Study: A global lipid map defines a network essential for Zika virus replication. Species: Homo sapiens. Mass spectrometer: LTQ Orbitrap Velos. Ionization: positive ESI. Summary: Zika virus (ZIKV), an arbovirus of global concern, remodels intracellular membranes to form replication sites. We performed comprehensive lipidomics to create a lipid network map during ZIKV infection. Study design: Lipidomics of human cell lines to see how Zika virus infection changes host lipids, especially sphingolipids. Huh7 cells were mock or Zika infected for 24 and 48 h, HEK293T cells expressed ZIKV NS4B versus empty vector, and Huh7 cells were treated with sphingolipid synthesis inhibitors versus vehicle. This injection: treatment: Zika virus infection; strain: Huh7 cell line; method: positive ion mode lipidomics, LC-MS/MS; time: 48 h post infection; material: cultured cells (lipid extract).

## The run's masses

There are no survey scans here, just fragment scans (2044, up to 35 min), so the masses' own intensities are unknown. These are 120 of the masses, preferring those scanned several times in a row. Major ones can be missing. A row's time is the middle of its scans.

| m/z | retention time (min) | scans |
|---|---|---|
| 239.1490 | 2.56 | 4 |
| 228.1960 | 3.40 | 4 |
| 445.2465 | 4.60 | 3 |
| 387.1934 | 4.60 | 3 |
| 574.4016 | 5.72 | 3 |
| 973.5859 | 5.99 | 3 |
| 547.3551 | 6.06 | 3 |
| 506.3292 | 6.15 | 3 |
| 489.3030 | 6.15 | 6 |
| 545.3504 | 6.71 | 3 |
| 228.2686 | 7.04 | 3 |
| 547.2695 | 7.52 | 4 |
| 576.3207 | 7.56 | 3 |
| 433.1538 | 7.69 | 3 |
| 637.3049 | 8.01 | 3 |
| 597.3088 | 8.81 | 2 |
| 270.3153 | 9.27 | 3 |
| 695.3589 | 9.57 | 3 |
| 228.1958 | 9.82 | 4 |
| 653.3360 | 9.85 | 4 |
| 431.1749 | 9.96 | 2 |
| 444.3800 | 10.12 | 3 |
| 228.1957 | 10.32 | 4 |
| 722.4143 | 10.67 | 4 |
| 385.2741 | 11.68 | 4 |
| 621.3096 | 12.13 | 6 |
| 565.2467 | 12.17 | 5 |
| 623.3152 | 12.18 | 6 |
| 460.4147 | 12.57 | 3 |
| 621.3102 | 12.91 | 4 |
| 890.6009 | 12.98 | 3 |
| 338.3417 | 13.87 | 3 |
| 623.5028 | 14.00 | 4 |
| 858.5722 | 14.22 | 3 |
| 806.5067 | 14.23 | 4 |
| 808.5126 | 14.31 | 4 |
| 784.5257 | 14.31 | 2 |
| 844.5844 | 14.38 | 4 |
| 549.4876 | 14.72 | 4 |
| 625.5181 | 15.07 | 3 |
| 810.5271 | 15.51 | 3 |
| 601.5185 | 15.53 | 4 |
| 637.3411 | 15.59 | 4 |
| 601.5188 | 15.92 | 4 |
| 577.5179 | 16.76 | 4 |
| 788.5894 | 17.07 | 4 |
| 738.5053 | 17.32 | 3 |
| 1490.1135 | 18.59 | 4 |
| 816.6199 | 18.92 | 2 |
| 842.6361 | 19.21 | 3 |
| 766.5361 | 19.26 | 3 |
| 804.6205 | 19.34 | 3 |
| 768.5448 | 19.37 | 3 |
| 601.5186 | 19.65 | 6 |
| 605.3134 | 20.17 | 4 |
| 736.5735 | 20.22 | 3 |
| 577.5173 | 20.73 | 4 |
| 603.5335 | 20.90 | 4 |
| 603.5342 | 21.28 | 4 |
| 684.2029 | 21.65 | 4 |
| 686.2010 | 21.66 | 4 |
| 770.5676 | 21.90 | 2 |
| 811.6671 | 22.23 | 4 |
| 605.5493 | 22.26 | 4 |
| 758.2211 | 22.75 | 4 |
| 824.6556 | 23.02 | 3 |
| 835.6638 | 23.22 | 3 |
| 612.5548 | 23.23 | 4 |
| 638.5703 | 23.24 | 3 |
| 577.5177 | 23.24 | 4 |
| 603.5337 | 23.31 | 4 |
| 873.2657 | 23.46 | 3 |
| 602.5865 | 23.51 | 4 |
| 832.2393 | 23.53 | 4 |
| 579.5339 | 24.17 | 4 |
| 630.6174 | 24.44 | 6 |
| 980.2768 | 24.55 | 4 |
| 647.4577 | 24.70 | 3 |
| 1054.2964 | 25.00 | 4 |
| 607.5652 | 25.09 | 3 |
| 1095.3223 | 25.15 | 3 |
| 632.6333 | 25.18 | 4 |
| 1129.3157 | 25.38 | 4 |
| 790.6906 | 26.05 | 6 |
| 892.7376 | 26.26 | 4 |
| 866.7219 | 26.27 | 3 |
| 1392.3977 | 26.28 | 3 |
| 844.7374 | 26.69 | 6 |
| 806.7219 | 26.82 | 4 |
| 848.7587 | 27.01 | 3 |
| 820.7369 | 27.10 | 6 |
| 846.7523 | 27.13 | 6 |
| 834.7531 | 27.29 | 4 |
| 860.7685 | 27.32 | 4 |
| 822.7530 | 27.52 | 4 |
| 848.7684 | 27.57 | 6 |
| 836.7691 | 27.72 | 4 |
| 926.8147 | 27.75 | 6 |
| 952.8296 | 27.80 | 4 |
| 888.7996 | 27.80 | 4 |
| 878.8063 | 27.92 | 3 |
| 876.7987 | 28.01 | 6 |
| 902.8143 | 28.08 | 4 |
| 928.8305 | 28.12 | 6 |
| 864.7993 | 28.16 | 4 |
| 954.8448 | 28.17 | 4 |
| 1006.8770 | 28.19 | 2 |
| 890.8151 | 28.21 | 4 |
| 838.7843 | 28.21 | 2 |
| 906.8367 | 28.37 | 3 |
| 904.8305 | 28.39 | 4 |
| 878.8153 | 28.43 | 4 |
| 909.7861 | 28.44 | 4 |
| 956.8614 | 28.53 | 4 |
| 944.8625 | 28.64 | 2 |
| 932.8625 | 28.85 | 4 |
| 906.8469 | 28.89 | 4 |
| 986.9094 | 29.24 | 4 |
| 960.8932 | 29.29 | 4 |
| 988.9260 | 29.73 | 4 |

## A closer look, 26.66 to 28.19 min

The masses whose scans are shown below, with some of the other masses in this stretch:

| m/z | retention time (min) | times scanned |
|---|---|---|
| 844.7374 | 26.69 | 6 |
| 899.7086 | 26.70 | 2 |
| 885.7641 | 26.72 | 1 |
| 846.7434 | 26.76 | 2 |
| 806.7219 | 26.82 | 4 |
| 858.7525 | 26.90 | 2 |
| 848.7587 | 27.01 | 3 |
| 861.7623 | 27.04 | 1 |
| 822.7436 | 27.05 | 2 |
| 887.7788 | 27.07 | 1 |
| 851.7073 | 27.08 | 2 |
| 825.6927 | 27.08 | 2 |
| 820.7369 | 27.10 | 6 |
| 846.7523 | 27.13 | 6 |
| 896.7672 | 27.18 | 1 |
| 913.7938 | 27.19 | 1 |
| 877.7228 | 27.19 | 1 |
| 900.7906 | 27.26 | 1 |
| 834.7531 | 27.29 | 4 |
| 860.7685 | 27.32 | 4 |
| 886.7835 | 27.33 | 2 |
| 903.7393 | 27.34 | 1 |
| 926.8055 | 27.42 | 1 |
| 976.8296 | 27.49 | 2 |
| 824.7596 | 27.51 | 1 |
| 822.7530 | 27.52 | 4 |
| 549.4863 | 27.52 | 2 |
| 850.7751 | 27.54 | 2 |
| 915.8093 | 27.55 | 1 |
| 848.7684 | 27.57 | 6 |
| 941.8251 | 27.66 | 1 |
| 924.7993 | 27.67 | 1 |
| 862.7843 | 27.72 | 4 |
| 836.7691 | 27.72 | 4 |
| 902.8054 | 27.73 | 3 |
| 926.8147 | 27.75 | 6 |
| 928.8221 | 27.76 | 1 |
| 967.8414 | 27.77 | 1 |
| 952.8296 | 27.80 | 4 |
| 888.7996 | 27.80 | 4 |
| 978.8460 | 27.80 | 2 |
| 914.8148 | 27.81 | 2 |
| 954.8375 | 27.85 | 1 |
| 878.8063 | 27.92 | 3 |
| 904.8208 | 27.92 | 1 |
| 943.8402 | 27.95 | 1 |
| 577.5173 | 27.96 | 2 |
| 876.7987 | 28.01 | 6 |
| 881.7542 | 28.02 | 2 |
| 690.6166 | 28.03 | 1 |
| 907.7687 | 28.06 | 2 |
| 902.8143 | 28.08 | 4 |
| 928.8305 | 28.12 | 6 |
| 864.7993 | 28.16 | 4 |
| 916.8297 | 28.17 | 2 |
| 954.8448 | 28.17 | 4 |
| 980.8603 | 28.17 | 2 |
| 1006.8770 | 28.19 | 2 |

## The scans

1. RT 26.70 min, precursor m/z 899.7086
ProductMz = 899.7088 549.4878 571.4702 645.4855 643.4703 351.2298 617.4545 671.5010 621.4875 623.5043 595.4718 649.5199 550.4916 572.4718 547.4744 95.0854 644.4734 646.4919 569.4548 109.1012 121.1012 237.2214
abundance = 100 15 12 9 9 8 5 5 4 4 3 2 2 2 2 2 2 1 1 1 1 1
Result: Best ion formula, uncertain: C57H96NaO6+.
Peaks:
  95.0854: C7H11+
  109.1012: C8H13+
  121.1012: C9H13+
  237.2214: C16H29O+
  351.2298: C22H32NaO2+
  547.4744: C35H63O4+
  549.4878: C35H65O4+
  623.5043: C41H67O4+
  643.4703: C41H64NaO4+
  646.4919: C41H67NaO4+•
  649.5199: C43H69O4+
  671.5010: C43H68NaO4+
  899.7088: C57H96NaO6+ precursor

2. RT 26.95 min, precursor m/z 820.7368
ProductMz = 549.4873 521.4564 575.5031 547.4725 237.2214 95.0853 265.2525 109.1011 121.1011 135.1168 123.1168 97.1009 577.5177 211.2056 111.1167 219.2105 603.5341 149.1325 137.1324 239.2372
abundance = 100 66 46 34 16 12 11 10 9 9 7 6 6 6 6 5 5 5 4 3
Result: triacylglycerol; TG 48:2; C51H94O6; [M+NH4]+. Only the total of carbons and double bonds is known.
Peaks:
  95.0853: C7H11+
  97.1009: C7H13+
  109.1011: C8H13+
  111.1167: C8H15+
  121.1011: C9H13+
  123.1168: C9H15+
  135.1168: C10H15+
  137.1324: C10H17+
  149.1325: C11H17+
  211.2056: C14H27O+
  219.2105: C16H27+
  237.2214: C16H29O+
  265.2525: C18H33O+
  521.4564: C33H61O4+
  547.4725: C35H63O4+
  549.4873: C35H65O4+
  575.5031: C37H67O4+
  577.5177: C37H69O4+
  603.5341: C39H71O4+

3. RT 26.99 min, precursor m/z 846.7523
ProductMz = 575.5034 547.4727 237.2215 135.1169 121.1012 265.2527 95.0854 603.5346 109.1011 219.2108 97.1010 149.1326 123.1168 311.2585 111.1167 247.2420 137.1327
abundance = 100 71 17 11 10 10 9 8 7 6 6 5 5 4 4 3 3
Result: triacylglycerol; TG 50:3; C53H96O6; [M+NH4]+. Sum composition; the individual chains are not resolved.
Peaks:
  95.0854: C7H11+
  97.1010: C7H13+
  109.1011: C8H13+
  121.1012: C9H13+
  123.1168: C9H15+
  135.1169: C10H15+
  149.1326: C11H17+
  219.2108: C16H27+
  237.2215: C16H29O+
  265.2527: C18H33O+
  311.2585: C19H35O3+
  547.4727: C35H63O4+
  575.5034: C37H67O4+
  603.5346: C39H71O4+

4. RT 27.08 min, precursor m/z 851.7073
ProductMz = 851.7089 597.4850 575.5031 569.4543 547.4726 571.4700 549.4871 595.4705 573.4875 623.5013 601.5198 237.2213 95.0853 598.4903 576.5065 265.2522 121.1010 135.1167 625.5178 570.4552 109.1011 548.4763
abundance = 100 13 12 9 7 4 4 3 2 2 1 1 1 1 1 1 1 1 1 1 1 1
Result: Comes out with scan 3, and the two masses fit one molecule, C53H96O6, as [M+NH4]+ there and [M+Na]+ here. So this ion is probably C53H96NaO6+.
Peaks:
  95.0853: C7H11+
  109.1011: C8H13+
  121.1010: C9H13+
  135.1167: C10H15+
  237.2213: C16H29O+
  265.2522: C18H33O+
  547.4726: C35H63O4+
  595.4705: C37H64NaO4+
  601.5198: C39H69O4+
  623.5013: C39H68NaO4+
  851.7089: C53H96NaO6+ precursor

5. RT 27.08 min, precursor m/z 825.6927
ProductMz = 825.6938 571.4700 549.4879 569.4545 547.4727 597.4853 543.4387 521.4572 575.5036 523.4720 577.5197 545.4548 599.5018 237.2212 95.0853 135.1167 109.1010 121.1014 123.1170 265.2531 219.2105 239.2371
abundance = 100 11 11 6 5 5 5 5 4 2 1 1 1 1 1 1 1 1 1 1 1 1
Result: Elutes with scan 2, and the two masses fit one molecule, C51H94O6, as [M+NH4]+ there and [M+Na]+ here. So this ion is probably C51H94NaO6+.
Peaks:
  95.0853: C7H11+
  109.1010: C8H13+
  121.1014: C9H13+
  123.1170: C9H15+
  135.1167: C10H15+
  219.2105: C16H27+
  237.2212: C16H29O+
  239.2371: C16H31O+
  265.2531: C18H33O+
  521.4572: C33H61O4+
  523.4720: C33H63O4+
  547.4727: C35H63O4+
  549.4879: C35H65O4+
  569.4545: C35H62NaO4+
  575.5036: C37H67O4+
  577.5197: C37H69O4+
  597.4853: C37H66NaO4+
  825.6938: C51H94NaO6+ precursor

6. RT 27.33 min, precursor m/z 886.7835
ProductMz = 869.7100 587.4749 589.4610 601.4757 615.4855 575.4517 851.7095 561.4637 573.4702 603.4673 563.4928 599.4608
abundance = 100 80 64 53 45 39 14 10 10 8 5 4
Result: Best ion formula, uncertain: C56H104NO6+. This scan alone may not settle the call. Much of the strong signal is not assigned to this ion.

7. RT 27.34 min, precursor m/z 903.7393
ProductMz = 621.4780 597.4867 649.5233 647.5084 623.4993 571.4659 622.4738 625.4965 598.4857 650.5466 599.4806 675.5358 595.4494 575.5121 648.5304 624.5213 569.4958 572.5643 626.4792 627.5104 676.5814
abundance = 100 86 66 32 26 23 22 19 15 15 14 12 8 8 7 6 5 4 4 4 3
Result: Best ion formula, uncertain: C59H99O6+. This scan alone may not settle the call.

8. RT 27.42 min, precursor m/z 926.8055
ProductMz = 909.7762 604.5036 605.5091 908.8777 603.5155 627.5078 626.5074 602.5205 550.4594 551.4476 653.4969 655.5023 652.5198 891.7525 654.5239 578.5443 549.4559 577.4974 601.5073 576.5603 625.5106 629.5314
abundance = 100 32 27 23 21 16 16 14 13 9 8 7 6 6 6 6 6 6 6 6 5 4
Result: Best ion formula, uncertain: C59H106NO6+. What was isolated is the M+2 isotope of that ion. Confidence 0.83.

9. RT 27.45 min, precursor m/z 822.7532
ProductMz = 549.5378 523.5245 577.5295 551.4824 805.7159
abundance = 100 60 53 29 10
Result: Ion formula C51H100NO6+; adduct and structure open. This scan alone may not settle the call.

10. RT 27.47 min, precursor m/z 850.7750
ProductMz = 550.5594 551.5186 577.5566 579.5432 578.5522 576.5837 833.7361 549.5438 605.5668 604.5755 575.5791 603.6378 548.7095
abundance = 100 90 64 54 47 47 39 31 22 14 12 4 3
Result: Best ion formula, uncertain: C53H102NO6+. What was isolated is the M+2 isotope of that ion.

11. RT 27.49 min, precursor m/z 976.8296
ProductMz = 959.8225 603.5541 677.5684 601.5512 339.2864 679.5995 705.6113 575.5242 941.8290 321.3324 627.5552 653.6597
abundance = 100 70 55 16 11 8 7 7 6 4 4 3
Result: Ion formula C63H110NO6+; adduct and structure open. This scan alone may not settle the call.

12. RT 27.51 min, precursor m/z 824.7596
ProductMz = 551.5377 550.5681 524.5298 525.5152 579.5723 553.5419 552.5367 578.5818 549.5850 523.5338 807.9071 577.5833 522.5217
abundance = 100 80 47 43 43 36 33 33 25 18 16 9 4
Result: Best ion formula, uncertain: C51H100NO6+. What was isolated is the M+2 isotope of that ion. Confidence 0.79.

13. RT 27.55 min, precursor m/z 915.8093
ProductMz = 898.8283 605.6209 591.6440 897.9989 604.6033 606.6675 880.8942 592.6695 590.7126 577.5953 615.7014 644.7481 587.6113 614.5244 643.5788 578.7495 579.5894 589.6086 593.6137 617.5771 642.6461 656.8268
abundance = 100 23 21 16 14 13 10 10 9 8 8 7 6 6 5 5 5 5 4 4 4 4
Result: Best ion formula, uncertain: C57H107N2O6+. This ion alone may not settle the call. Much of the strong signal is not assigned to this ion.

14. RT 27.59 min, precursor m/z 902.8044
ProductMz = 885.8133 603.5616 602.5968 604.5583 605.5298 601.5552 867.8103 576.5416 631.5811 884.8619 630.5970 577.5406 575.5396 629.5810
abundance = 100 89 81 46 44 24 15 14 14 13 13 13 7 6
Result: Ion formula C57H106NO6+; adduct and structure open. What was isolated is the M+2 isotope of that ion.

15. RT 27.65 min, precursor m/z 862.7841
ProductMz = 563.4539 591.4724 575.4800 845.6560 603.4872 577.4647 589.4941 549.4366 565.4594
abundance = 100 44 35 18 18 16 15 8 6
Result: Ion formula C54H104NO6+; adduct and structure open. This scan alone may not settle the call. Much of the strong signal is not assigned to this ion.

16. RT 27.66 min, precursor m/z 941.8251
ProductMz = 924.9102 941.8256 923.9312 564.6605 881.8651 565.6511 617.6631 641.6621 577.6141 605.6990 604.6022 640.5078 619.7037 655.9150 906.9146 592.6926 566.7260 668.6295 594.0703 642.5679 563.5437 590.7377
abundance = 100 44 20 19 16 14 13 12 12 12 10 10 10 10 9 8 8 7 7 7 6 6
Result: Best ion formula, uncertain: C59H109N2O6+. This ion alone may not settle the call.

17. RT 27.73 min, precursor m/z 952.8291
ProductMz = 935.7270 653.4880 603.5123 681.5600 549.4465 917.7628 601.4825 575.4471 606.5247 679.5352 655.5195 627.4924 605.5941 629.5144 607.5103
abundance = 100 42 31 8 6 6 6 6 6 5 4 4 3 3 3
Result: Best ion formula, uncertain: C61H110NO6+. Much of the strong signal is not assigned to this ion.

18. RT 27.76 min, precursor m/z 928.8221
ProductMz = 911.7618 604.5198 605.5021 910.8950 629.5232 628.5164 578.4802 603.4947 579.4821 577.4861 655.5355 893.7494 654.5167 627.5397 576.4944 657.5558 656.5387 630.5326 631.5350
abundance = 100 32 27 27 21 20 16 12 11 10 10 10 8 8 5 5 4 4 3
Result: Ion formula C59H108NO6+; adduct and structure open. What was isolated is the M+2 isotope of that ion.

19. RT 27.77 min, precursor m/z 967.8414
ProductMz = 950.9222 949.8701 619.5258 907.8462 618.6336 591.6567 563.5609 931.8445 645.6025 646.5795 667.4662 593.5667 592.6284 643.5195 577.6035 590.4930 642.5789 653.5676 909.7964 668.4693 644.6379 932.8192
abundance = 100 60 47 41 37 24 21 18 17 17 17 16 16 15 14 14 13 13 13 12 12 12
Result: Best ion formula, uncertain: C61H111N2O6+. This ion alone may not settle the call.

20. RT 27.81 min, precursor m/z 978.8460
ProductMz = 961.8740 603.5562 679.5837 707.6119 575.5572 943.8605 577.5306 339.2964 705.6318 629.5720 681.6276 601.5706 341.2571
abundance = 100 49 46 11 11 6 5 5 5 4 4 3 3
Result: Ion formula C63H112NO6+; adduct and structure open. This scan alone may not settle the call.

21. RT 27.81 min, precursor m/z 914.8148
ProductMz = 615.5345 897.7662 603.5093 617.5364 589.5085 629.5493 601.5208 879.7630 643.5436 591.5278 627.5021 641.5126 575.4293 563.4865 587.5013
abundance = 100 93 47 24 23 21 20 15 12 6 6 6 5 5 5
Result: Ion formula C58H108NO6+; adduct and structure open.

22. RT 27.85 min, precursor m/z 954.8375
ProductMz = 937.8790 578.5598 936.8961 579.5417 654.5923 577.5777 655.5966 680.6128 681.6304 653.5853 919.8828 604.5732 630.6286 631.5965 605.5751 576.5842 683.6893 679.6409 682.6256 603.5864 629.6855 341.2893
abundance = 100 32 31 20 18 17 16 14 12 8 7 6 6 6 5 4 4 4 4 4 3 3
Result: Ion formula C61H110NO6+; adduct and structure open. What was isolated is the M+2 isotope of that ion.

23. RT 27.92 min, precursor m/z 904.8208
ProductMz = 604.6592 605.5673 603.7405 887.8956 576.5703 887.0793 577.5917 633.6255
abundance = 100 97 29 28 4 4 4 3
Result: Best ion formula, uncertain: C57H108NO6+. What was isolated is the M+2 isotope of that ion.

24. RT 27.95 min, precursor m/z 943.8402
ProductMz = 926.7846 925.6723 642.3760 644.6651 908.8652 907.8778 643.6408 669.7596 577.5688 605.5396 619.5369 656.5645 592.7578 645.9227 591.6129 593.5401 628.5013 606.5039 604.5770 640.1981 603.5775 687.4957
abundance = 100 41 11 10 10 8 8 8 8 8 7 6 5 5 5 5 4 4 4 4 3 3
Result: Ion formula C59H111N2O6+; adduct and structure open. This ion alone may not settle the call. Much of the strong signal is not assigned to this ion.

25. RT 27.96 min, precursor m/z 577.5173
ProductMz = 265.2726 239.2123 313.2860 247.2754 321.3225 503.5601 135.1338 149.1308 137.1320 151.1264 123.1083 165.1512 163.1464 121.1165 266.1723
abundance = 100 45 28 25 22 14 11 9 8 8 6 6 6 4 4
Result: Best ion formula, uncertain: C37H69O4+.

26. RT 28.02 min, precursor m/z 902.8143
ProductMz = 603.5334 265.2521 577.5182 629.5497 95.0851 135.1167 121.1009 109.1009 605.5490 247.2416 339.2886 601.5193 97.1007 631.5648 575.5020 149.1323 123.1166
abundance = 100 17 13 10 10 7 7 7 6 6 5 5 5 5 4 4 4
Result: [M+NH4]+ of TG 54:3, C57H104O6 (rule-based lipid annotation). Only the total of carbons and double bonds is known.
Peaks:
  95.0851: C7H11+
  97.1007: C7H13+
  109.1009: C8H13+
  121.1009: C9H13+
  135.1167: C10H15+
  247.2416: C18H31+
  265.2521: C18H33O+
  339.2886: C21H39O3+
  575.5020: C37H67O4+
  577.5182: C37H69O4+
  601.5193: C39H69O4+
  603.5334: C39H71O4+
  605.5490: C39H73O4+
  629.5497: C41H73O4+
  631.5648: C41H75O4+

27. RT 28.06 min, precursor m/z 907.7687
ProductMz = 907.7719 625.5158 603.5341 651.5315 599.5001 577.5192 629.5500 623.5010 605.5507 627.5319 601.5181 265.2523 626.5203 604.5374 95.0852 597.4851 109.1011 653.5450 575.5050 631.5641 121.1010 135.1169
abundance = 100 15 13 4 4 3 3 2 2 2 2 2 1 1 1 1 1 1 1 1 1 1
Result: Appears at about the same time as scan 26, and together they fit one molecule, C57H104O6, as [M+NH4]+ there and [M+Na]+ here. So this ion is probably C57H104NaO6+.
Peaks:
  95.0852: C7H11+
  109.1011: C8H13+
  265.2523: C18H33O+
  575.5050: C37H67O4+
  577.5192: C37H69O4+
  599.5001: C37H68NaO4+
  605.5507: C39H73O4+
  623.5010: C39H68NaO4+
  625.5158: C39H70NaO4+
  651.5315: C41H72NaO4+
  653.5450: C41H74NaO4+
  907.7719: C57H104NaO6+ precursor

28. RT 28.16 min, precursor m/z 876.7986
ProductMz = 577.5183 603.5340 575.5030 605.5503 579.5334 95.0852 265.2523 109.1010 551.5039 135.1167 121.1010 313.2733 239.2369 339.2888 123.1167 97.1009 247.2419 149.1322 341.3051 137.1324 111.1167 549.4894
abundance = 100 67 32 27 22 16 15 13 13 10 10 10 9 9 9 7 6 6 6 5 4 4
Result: Lipid: TG 52:2 (C55H102O6, [M+NH4]+). Sum composition; the individual chains are not resolved.
Peaks:
  95.0852: C7H11+
  97.1009: C7H13+
  109.1010: C8H13+
  111.1167: C8H15+
  121.1010: C9H13+
  123.1167: C9H15+
  135.1167: C10H15+
  137.1324: C10H17+
  149.1322: C11H17+
  239.2369: C16H31O+
  247.2419: C18H31+
  265.2523: C18H33O+
  313.2733: C19H37O3+
  339.2888: C21H39O3+
  341.3051: C21H41O3+
  549.4894: C35H65O4+
  551.5039: C35H67O4+
  575.5030: C37H67O4+
  577.5183: C37H69O4+
  579.5334: C37H71O4+
  603.5340: C39H71O4+
  605.5503: C39H73O4+

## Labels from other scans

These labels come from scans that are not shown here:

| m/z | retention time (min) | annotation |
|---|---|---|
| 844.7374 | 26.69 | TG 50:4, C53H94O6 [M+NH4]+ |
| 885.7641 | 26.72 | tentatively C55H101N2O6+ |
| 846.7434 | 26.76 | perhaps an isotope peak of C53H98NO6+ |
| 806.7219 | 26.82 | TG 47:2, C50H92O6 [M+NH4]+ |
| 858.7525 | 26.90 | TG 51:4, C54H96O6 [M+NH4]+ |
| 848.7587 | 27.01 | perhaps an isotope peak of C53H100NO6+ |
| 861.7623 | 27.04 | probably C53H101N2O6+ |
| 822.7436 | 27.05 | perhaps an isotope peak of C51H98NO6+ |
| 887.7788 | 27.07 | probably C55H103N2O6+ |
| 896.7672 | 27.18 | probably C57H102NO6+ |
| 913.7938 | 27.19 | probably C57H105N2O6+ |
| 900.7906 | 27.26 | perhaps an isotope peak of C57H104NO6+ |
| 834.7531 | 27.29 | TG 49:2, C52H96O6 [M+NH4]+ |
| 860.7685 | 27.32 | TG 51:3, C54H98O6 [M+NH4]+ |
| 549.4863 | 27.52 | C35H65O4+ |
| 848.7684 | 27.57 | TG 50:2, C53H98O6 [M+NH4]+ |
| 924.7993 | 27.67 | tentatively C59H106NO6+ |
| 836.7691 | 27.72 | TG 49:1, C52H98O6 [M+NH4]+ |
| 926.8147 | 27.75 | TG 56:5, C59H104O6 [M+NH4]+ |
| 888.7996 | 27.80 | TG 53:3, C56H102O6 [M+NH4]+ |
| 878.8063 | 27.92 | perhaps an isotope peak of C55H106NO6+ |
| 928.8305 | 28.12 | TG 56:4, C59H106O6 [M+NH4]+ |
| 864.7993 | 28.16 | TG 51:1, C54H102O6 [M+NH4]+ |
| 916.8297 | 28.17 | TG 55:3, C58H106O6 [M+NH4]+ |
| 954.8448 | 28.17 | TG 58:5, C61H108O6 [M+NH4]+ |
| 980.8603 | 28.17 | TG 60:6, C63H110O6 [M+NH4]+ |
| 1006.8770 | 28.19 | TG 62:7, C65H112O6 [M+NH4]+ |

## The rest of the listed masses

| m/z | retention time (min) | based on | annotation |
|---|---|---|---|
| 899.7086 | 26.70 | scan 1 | tentatively C57H96NaO6+ |
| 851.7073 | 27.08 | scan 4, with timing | probably [M+Na]+ of the molecule that gives 846.7523 (TG 50:3) |
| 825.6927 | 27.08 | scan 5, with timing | probably [M+Na]+ of the molecule that gives 820.7369 (TG 48:2) |
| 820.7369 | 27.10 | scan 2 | TG 48:2, C51H94O6 [M+NH4]+ |
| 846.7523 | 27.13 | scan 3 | TG 50:3, C53H96O6 [M+NH4]+ |
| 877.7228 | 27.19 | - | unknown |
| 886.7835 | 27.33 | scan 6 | tentatively C56H104NO6+ (the spectrum may be mixed) |
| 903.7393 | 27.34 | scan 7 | tentatively C59H99O6+ |
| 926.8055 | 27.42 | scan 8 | perhaps an isotope peak of C59H106NO6+ |
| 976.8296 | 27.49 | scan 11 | probably C63H110NO6+ |
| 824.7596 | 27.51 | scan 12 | perhaps an isotope peak of C51H100NO6+ |
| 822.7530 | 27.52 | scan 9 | probably C51H100NO6+ |
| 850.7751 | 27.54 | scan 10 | perhaps an isotope peak of C53H102NO6+ |
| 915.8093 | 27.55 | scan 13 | tentatively C57H107N2O6+ (the spectrum may be mixed) |
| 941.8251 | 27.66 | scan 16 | tentatively C59H109N2O6+ |
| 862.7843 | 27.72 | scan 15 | probably C54H104NO6+ (the spectrum may be mixed) |
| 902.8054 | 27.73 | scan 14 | perhaps an isotope peak of C57H106NO6+ |
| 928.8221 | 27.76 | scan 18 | perhaps an isotope peak of C59H108NO6+ |
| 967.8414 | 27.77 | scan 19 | tentatively C61H111N2O6+ |
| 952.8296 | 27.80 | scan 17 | tentatively C61H110NO6+ (the spectrum may be mixed) |
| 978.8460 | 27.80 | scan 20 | probably C63H112NO6+ |
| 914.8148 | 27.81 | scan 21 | probably C58H108NO6+ |
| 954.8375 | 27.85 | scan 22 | perhaps an isotope peak of C61H110NO6+ |
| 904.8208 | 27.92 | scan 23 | perhaps an isotope peak of C57H108NO6+ |
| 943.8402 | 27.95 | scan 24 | probably C59H111N2O6+ (the spectrum may be mixed) |
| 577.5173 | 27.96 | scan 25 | tentatively C37H69O4+ |
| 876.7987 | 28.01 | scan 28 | TG 52:2, C55H102O6 [M+NH4]+ |
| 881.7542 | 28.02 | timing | probably [M+Na]+ of the molecule that gives 876.7987 (TG 52:2) |
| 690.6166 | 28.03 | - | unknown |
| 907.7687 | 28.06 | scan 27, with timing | probably [M+Na]+ of the molecule that gives 902.8143 (TG 54:3) |
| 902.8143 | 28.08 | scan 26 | TG 54:3, C57H104O6 [M+NH4]+ |

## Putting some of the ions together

- At 27.10 min, 2 masses probably come from one molecule, TG 48:2 (C51H94O6): 820.7369 [M+NH4]+ and 825.6927 [M+Na]+.
- At 27.13 min, 2 masses probably come from one molecule, TG 50:3 (C53H96O6): 846.7523 [M+NH4]+ and 851.7073 [M+Na]+.
- At 28.01 min, 2 masses probably come from one molecule, TG 52:2 (C55H102O6): 876.7987 [M+NH4]+ and 881.7542 [M+Na]+.
- At 28.08 min, 2 masses probably come from one molecule, TG 54:3 (C57H104O6): 902.8143 [M+NH4]+ and 907.7687 [M+Na]+.